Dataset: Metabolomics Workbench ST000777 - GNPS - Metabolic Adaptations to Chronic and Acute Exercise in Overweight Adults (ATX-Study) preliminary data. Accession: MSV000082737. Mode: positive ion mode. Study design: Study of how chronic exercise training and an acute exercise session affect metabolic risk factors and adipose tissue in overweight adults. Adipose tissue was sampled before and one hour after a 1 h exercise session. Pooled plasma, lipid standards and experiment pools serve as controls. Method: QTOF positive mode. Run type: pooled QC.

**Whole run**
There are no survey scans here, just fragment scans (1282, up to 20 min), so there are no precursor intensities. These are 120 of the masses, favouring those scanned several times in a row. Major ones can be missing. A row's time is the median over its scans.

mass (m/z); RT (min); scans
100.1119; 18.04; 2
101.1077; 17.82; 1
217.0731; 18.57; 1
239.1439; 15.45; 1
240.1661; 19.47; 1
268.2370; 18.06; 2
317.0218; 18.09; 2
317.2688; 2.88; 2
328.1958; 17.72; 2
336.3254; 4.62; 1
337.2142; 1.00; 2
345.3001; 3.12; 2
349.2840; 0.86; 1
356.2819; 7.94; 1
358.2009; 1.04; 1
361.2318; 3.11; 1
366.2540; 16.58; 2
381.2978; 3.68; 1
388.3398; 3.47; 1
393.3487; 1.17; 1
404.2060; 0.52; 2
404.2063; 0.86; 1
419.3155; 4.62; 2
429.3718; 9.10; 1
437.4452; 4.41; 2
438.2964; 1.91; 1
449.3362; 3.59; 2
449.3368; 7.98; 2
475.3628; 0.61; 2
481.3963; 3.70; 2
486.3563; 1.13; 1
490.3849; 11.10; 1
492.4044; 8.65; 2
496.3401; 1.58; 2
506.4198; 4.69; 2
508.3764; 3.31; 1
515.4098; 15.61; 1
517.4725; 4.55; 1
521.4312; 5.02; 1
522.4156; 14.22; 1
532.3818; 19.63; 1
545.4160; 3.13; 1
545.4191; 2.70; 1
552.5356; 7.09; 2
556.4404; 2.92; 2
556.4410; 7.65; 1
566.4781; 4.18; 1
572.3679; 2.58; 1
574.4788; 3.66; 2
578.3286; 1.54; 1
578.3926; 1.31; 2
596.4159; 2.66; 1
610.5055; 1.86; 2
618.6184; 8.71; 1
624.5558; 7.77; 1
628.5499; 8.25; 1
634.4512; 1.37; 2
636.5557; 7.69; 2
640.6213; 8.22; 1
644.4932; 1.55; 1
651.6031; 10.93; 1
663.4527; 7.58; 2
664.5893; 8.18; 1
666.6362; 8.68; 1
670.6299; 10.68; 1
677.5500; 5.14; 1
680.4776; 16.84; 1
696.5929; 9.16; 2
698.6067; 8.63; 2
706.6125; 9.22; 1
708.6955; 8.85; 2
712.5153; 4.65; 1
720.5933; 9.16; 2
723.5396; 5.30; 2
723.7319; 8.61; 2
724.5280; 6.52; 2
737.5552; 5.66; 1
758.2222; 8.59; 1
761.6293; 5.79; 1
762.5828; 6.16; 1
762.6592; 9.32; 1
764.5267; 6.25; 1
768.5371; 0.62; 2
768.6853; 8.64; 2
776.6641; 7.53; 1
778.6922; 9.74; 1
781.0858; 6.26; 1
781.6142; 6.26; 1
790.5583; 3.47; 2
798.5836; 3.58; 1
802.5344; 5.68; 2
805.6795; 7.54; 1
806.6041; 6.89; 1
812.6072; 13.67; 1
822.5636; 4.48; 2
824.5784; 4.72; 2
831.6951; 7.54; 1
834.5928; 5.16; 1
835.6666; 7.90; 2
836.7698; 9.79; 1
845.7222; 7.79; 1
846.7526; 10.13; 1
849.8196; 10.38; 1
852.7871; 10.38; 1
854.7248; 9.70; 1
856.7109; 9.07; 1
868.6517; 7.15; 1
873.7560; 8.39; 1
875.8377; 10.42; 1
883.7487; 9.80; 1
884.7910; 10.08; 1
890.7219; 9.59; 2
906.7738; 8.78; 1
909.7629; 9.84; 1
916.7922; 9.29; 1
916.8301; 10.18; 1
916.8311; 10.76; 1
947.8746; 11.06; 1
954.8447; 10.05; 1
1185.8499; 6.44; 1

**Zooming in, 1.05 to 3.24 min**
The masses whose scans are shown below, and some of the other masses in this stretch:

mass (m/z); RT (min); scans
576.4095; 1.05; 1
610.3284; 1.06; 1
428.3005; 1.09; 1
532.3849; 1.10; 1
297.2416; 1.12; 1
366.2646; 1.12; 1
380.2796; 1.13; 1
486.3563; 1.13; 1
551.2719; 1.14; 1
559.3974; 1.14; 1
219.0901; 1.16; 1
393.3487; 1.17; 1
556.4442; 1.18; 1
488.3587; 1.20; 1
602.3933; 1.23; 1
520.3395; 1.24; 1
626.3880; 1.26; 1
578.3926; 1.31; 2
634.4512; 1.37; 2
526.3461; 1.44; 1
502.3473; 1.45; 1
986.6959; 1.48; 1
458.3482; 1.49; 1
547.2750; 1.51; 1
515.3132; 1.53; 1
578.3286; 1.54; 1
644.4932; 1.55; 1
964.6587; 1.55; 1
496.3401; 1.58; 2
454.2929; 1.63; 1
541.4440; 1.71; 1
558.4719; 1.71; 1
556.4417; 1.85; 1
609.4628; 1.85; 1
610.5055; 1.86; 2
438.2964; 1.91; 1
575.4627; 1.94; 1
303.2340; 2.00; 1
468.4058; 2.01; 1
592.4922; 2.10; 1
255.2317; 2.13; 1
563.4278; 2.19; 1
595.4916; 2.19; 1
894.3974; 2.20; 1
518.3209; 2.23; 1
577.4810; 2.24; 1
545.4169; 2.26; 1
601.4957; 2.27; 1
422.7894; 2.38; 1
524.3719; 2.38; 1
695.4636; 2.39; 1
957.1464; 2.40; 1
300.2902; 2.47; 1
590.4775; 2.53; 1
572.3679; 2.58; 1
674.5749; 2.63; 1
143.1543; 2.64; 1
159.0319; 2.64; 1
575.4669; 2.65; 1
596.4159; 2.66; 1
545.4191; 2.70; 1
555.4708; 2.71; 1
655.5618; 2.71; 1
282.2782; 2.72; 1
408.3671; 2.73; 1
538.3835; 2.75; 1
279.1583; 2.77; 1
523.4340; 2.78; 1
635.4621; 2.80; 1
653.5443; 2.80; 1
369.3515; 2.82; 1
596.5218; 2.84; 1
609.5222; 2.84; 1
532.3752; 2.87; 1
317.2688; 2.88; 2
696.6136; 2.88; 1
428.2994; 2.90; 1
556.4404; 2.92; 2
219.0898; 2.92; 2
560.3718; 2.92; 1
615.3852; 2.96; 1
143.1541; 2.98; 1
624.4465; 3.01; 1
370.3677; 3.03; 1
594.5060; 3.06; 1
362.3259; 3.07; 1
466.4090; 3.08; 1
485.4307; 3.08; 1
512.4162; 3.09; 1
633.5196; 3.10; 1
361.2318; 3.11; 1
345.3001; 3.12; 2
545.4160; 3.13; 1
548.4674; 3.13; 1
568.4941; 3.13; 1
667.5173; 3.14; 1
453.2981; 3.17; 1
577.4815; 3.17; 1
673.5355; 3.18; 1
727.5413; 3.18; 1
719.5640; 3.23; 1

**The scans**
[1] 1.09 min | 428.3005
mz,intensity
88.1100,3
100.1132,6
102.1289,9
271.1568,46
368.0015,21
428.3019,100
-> Fragments with one fitting formula: 102.1289 C6H16N+, 100.1132 C6H14N+. No formula scored well. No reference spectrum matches.

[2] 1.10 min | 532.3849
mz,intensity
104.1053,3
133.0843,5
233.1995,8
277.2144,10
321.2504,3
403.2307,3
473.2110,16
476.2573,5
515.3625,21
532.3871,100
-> The ion is C28H54NO8+. A better scan would help confirm this.

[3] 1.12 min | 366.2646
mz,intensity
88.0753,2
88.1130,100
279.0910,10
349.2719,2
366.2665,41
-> Best ion formula, uncertain: C21H36NO4+. (p = 0.85).
Peaks: 88.1130: C5H14N+; 366.2665: C21H36NO4+ (precursor)
Ranked candidates for C21H35NO4 [M+H]+: CCCCCCCCCCCCNC(Cc1ccc(O)c(O)c1)C(=O)O: 0.07; something else: 0.93

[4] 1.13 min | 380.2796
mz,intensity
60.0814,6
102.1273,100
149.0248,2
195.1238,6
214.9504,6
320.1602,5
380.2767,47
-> Best ion formula, uncertain: C22H38NO4+. A better scan would help confirm this. (p = 0.70).
Peaks: 60.0814: C3H10N+; 102.1273: C6H16N+
Ranked candidates for C22H38NO4 [M]+: CCC(C)(C)C(O)(C(=O)OCC[N+](CC)(CC)CC)c1ccc(OC)cc1: 0.14; something else: 0.86

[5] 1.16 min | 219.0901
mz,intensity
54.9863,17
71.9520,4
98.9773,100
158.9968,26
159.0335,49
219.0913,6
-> Likely metal adduct ion. (p = 0.71)

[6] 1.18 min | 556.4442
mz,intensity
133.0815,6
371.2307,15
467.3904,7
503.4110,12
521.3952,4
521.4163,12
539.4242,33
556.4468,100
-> The ion is C28H62NO9+. A better scan would help confirm this.

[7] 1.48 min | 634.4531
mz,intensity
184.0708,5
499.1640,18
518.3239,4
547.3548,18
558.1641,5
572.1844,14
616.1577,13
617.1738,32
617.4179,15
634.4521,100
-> The ion is C33H64NO10+. A better scan would help confirm this.

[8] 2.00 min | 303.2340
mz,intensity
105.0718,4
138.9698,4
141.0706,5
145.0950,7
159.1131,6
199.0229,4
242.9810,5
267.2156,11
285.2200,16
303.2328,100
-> Losses from the precursor: 2 H2O to 267.2156. No formula scored well. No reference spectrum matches.

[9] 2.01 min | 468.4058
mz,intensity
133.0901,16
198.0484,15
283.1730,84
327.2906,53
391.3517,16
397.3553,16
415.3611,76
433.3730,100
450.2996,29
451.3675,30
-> Losses from the precursor: H2O + NH3 to 433.3730. No formula scored well. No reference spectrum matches.

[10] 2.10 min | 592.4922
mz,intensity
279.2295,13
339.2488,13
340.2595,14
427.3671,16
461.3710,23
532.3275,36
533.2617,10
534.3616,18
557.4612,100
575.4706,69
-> Likely formula C36H65NO5 ([M+H]+, ion C36H66NO5+). (p = 0.77).
Peaks: 557.4612: C36H61O4+ loss of H2O + NH3; 575.4706: C36H63O5+ loss of NH3
Ranked candidates: CC(C(O)C(O)C(O)C(O)C(O)CN)C1CCC2(C)C1CCC1(C)C2CCC2C3(C)CCC(C)C(C)(C)C3CCC21C as [M+H]+: 0.23; 2-heptacosyl-2,5,7-trihydroxy-3H-chromen-4-one, CCCCCCCCCCCCCCCCCCCCCCCCCCCC1(O)CC(=O)c2c(O)cc(O)cc2O1 as [M+NH4]+: 0.06; something else: 0.71

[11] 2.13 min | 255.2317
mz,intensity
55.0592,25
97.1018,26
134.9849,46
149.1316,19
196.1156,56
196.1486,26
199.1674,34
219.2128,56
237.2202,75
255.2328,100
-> Likely formula C16H30O2 ([M+H]+, ion C16H31O2+).

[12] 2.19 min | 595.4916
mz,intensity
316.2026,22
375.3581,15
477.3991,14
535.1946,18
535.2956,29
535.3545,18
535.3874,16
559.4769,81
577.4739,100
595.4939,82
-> Best ion formula, uncertain: C36H67O6+.

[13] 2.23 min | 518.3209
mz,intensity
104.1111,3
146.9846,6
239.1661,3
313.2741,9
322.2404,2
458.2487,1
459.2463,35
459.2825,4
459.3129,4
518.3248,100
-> The ion is C24H50NNaO7P+.

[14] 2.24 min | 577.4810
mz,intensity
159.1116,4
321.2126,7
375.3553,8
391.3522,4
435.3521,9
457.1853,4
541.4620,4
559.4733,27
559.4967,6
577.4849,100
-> Best ion formula, uncertain: C36H65O5+.

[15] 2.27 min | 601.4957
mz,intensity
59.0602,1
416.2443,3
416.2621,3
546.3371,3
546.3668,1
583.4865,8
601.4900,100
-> Losses from the precursor: H2O to 583.4865. Fragments with one fitting formula: 59.0602 C2H7N2+. No formula scored well. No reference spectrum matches.

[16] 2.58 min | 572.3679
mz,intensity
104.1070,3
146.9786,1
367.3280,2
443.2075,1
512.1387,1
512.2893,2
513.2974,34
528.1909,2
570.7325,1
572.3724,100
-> Likely formula C28H56NO7P ([M+Na]+, ion C28H56NNaO7P+). (p = 0.93). Class: Glycerophospholipids.
Peaks: 104.1070: C5H14NO+; 513.2974: C25H47NaO7P+ loss of C3H9N; 572.3724: C28H56NNaO7P+ (precursor)

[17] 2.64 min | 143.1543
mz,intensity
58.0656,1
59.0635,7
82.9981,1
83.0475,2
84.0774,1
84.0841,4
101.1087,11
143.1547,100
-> Likely formula C8H18N2 ([M+H]+, ion C8H19N2+).

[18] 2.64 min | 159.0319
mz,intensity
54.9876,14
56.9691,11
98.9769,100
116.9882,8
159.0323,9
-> Likely inorganic or metal-containing ion. (p = 0.80)

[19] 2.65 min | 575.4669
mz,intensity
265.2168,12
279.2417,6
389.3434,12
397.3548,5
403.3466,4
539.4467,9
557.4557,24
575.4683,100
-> Best ion formula, uncertain: C36H63O5+. This ion alone may not settle the call.

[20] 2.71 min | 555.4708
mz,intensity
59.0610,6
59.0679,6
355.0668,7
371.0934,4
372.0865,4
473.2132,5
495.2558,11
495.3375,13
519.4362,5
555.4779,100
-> Fragments with one fitting formula: 59.0610 C2H7N2+. No formula scored well. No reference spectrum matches.

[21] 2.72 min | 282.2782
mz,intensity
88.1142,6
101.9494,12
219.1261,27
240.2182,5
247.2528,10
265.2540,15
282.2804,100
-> Best ion formula, uncertain: C18H36NO+.

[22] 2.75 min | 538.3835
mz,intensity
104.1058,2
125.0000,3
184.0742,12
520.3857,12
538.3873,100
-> Likely formula C27H56NO7P ([M+H]+, ion C27H57NO7P+). (p = 0.77). Class: Glycerophospholipids.
Peaks: 125.0000: C2H6O4P+; 184.0742: C5H15NO4P+; 538.3873: C27H57NO7P+ (precursor)

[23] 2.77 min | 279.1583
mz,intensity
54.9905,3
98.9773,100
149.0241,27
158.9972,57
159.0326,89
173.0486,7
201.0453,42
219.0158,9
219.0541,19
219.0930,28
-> Reads as calcium adduct ion (CaC10H27N2O4+). (p = 0.73)

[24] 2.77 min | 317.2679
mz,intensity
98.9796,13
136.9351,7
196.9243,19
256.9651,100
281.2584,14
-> Best ion formula, uncertain: C18H37O4+. Much of the strong signal is not assigned to this ion.

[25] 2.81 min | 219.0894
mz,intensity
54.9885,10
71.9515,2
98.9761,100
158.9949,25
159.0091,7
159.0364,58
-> Likely metal adduct ion. (p = 0.71)

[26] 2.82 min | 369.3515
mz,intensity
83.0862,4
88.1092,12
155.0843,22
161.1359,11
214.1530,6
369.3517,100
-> Best ion formula, uncertain: C27H45+. Possibly formed in the source.

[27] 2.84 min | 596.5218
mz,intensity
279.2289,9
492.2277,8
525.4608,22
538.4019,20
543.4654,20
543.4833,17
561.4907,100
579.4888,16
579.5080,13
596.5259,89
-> Candidate ion formulas, none certain: C36H70NO5+ 0.44. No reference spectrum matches.

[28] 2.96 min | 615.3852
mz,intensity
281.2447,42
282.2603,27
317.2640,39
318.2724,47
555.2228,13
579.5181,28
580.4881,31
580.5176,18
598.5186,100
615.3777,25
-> Best ion formula, uncertain: C34H56NaO8+. This ion alone may not settle the call.

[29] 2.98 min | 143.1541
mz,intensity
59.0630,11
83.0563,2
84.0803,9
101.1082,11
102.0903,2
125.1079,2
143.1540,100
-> Likely formula C8H18N2 ([M+H]+, ion C8H19N2+). (p = 0.87). Class: Organonitrogen compounds.
Peaks: 84.0803: C5H10N+ loss of C3H9N; 101.1082: C5H13N2+ loss of C3H6; 143.1540: C8H19N2+ (precursor)
Ranked candidates for C8H18N2 [M+H]+: N,N'-di(propan-2-yl)ethene-1,2-diamine, CC(C)NC=CNC(C)C: 0.06; N,N'-di(propan-2-yl)ethanimidamide, CC(=NC(C)C)NC(C)C: 0.06; something else: 0.88

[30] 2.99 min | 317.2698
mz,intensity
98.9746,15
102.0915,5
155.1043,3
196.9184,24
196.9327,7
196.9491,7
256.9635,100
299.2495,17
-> Best ion formula, uncertain: C18H37O4+. A better scan would help confirm this. Much of the strong signal is not assigned to this ion.

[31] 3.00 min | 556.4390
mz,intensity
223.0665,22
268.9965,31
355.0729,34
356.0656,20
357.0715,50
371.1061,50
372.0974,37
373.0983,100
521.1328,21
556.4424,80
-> Best ion formula, uncertain: C28H62NO9+. A better scan would help confirm this. Much of the strong signal is not assigned to this ion.

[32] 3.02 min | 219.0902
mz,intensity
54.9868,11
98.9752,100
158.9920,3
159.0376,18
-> Likely metal adduct ion. (p = 0.71)

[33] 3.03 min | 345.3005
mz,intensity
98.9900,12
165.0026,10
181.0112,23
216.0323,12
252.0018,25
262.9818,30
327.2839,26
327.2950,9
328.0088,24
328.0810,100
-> Best ion formula, uncertain: C20H41O4+. A better scan would help confirm this. Much of the strong signal is not assigned to this ion.

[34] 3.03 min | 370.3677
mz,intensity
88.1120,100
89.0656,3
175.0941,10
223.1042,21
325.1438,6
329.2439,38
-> Best ion formula, uncertain: C23H48NO2+. (p = 0.70).
Peaks: 88.1120: C5H14N+

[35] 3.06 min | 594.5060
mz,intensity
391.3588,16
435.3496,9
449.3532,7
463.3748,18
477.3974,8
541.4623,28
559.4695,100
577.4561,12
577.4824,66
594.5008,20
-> Likely formula C36H64O5 ([M+NH4]+, ion C36H68NO5+).

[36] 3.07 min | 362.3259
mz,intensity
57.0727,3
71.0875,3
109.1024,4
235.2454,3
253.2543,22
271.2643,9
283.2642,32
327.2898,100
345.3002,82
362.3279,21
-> Likely the lipid MG 17:0 (C20H40O4, [M+NH4]+). (p = 0.82).
Peaks: 253.2543: C17H33O+; 271.2643: C17H35O2+ loss of C3H9NO2; 283.2642: C18H35O2+; 327.2898: C20H39O3+ loss of H2O + NH3; 345.3002: C20H41O4+ loss of NH3; 362.3279: C20H44NO4+ (precursor)

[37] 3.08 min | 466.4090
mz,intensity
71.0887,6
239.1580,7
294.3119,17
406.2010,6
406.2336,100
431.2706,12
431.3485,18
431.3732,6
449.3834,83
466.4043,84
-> Losses from the precursor: NH3 to 449.3834. No formula scored well. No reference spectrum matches.

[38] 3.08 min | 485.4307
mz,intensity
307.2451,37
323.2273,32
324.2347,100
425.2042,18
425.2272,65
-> Best ion formula, uncertain: C28H57N2O4+. A better scan would help confirm this.

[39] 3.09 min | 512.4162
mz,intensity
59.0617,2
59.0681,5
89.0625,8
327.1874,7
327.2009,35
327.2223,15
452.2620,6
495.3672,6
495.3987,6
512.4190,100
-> Best ion formula, uncertain: C26H58NO8+. A better scan would help confirm this.

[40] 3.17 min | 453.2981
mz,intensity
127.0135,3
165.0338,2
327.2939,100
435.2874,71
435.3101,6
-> Best ion formula, uncertain: C22H46O7P+. This ion alone may not settle the call.

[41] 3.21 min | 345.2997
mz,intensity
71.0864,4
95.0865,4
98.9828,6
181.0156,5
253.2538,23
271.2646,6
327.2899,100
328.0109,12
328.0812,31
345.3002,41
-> Comes out with scan 36, and together they fit one molecule, C20H40O4, as [M+NH4]+ there and [M+H]+ here. That would make the ion C20H41O4+.
Peaks: 71.0864: C5H11+; 95.0865: C7H11+; 253.2538: C17H33O+ loss of C3H8O3; 271.2646: C17H35O2+ loss of C3H6O2; 327.2899: C20H39O3+ loss of H2O; 345.3002: C20H41O4+ (precursor)

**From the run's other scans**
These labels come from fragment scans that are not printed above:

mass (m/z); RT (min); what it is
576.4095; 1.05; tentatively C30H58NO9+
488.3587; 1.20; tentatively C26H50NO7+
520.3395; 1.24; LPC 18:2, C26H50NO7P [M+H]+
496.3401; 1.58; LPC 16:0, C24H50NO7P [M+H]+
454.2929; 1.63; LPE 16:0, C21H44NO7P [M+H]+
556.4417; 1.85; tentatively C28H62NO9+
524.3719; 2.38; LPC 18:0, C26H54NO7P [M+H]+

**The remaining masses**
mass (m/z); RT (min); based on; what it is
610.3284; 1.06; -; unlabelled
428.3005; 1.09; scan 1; unlabelled
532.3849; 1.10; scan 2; probably C28H54NO8+
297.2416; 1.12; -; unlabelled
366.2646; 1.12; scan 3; tentatively C21H36NO4+
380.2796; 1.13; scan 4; tentatively C22H38NO4+
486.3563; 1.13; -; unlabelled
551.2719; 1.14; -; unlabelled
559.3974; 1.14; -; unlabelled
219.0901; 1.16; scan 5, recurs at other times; probably a metal adduct ion (perhaps background, or a peak's tail)
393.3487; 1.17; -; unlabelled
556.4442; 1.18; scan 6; probably C28H62NO9+
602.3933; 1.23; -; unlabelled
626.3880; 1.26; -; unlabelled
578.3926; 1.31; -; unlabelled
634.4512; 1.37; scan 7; probably C33H64NO10+
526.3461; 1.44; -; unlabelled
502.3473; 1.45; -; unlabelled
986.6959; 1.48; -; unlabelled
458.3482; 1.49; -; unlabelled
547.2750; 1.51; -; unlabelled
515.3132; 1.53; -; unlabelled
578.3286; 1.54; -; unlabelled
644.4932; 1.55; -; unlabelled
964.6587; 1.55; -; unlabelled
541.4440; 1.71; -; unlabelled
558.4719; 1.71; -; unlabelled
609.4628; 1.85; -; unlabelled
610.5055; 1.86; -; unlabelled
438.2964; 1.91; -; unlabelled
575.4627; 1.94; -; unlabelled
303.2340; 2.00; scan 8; unlabelled
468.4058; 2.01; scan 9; unlabelled
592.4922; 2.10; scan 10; probably C36H65NO5 [M+H]+
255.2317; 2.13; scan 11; probably C16H30O2 [M+H]+
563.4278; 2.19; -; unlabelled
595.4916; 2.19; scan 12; tentatively C36H67O6+
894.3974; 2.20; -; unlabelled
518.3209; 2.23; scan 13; probably C24H50NNaO7P+
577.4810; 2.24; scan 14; tentatively C36H65O5+
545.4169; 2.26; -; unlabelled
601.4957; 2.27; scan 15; unlabelled
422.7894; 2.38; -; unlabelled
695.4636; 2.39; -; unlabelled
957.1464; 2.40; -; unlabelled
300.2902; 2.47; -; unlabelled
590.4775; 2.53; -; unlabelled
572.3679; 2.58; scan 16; probably C28H56NO7P [M+Na]+
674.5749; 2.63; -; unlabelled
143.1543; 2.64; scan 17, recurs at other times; probably C8H18N2 [M+H]+ (perhaps background, or a peak's tail)
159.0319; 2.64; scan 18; probably an inorganic or metal-containing ion
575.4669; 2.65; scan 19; tentatively C36H63O5+
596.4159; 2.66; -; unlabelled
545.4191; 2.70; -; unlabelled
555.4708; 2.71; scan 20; unlabelled
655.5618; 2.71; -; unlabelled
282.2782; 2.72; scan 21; tentatively C18H36NO+
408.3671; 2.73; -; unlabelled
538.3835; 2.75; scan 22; probably C27H56NO7P [M+H]+
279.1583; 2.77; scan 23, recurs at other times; probably a calcium adduct ion (perhaps background, or a peak's tail)
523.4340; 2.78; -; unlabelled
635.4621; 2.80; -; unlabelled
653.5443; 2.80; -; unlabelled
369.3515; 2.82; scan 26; tentatively C27H45+
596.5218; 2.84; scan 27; unlabelled
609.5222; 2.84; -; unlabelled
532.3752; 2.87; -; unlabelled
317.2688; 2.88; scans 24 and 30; tentatively C18H37O4+ (the spectrum may be mixed)
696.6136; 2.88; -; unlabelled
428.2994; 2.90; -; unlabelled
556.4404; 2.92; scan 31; tentatively C28H62NO9+ (the spectrum may be mixed)
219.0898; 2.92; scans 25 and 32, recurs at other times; probably a metal adduct ion (perhaps background, or a peak's tail)
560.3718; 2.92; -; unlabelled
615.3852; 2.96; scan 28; tentatively C34H56NaO8+
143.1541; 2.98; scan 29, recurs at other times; probably C8H18N2 [M+H]+ (perhaps background, or a peak's tail)
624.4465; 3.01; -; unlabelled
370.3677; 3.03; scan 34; tentatively C23H48NO2+
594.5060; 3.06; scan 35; probably C36H64O5 [M+NH4]+
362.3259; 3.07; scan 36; likely MG 17:0, C20H40O4 [M+NH4]+
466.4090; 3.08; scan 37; unlabelled
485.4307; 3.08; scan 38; tentatively C28H57N2O4+
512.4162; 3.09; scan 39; tentatively C26H58NO8+
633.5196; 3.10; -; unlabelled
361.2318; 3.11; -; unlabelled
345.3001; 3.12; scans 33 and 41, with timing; probably [M+H]+ of the molecule that gives 362.3259 (likely MG 17:0)
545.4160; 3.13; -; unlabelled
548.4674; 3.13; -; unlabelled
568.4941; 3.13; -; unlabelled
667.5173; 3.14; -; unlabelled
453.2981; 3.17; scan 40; tentatively C22H46O7P+
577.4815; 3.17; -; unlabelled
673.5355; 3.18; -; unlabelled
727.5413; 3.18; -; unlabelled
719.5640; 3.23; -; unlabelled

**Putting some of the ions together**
- At 3.07 min, 2 masses probably come from one molecule, likely MG 17:0 (C20H40O4): 362.3259 [M+NH4]+ and 345.3001 [M+H]+.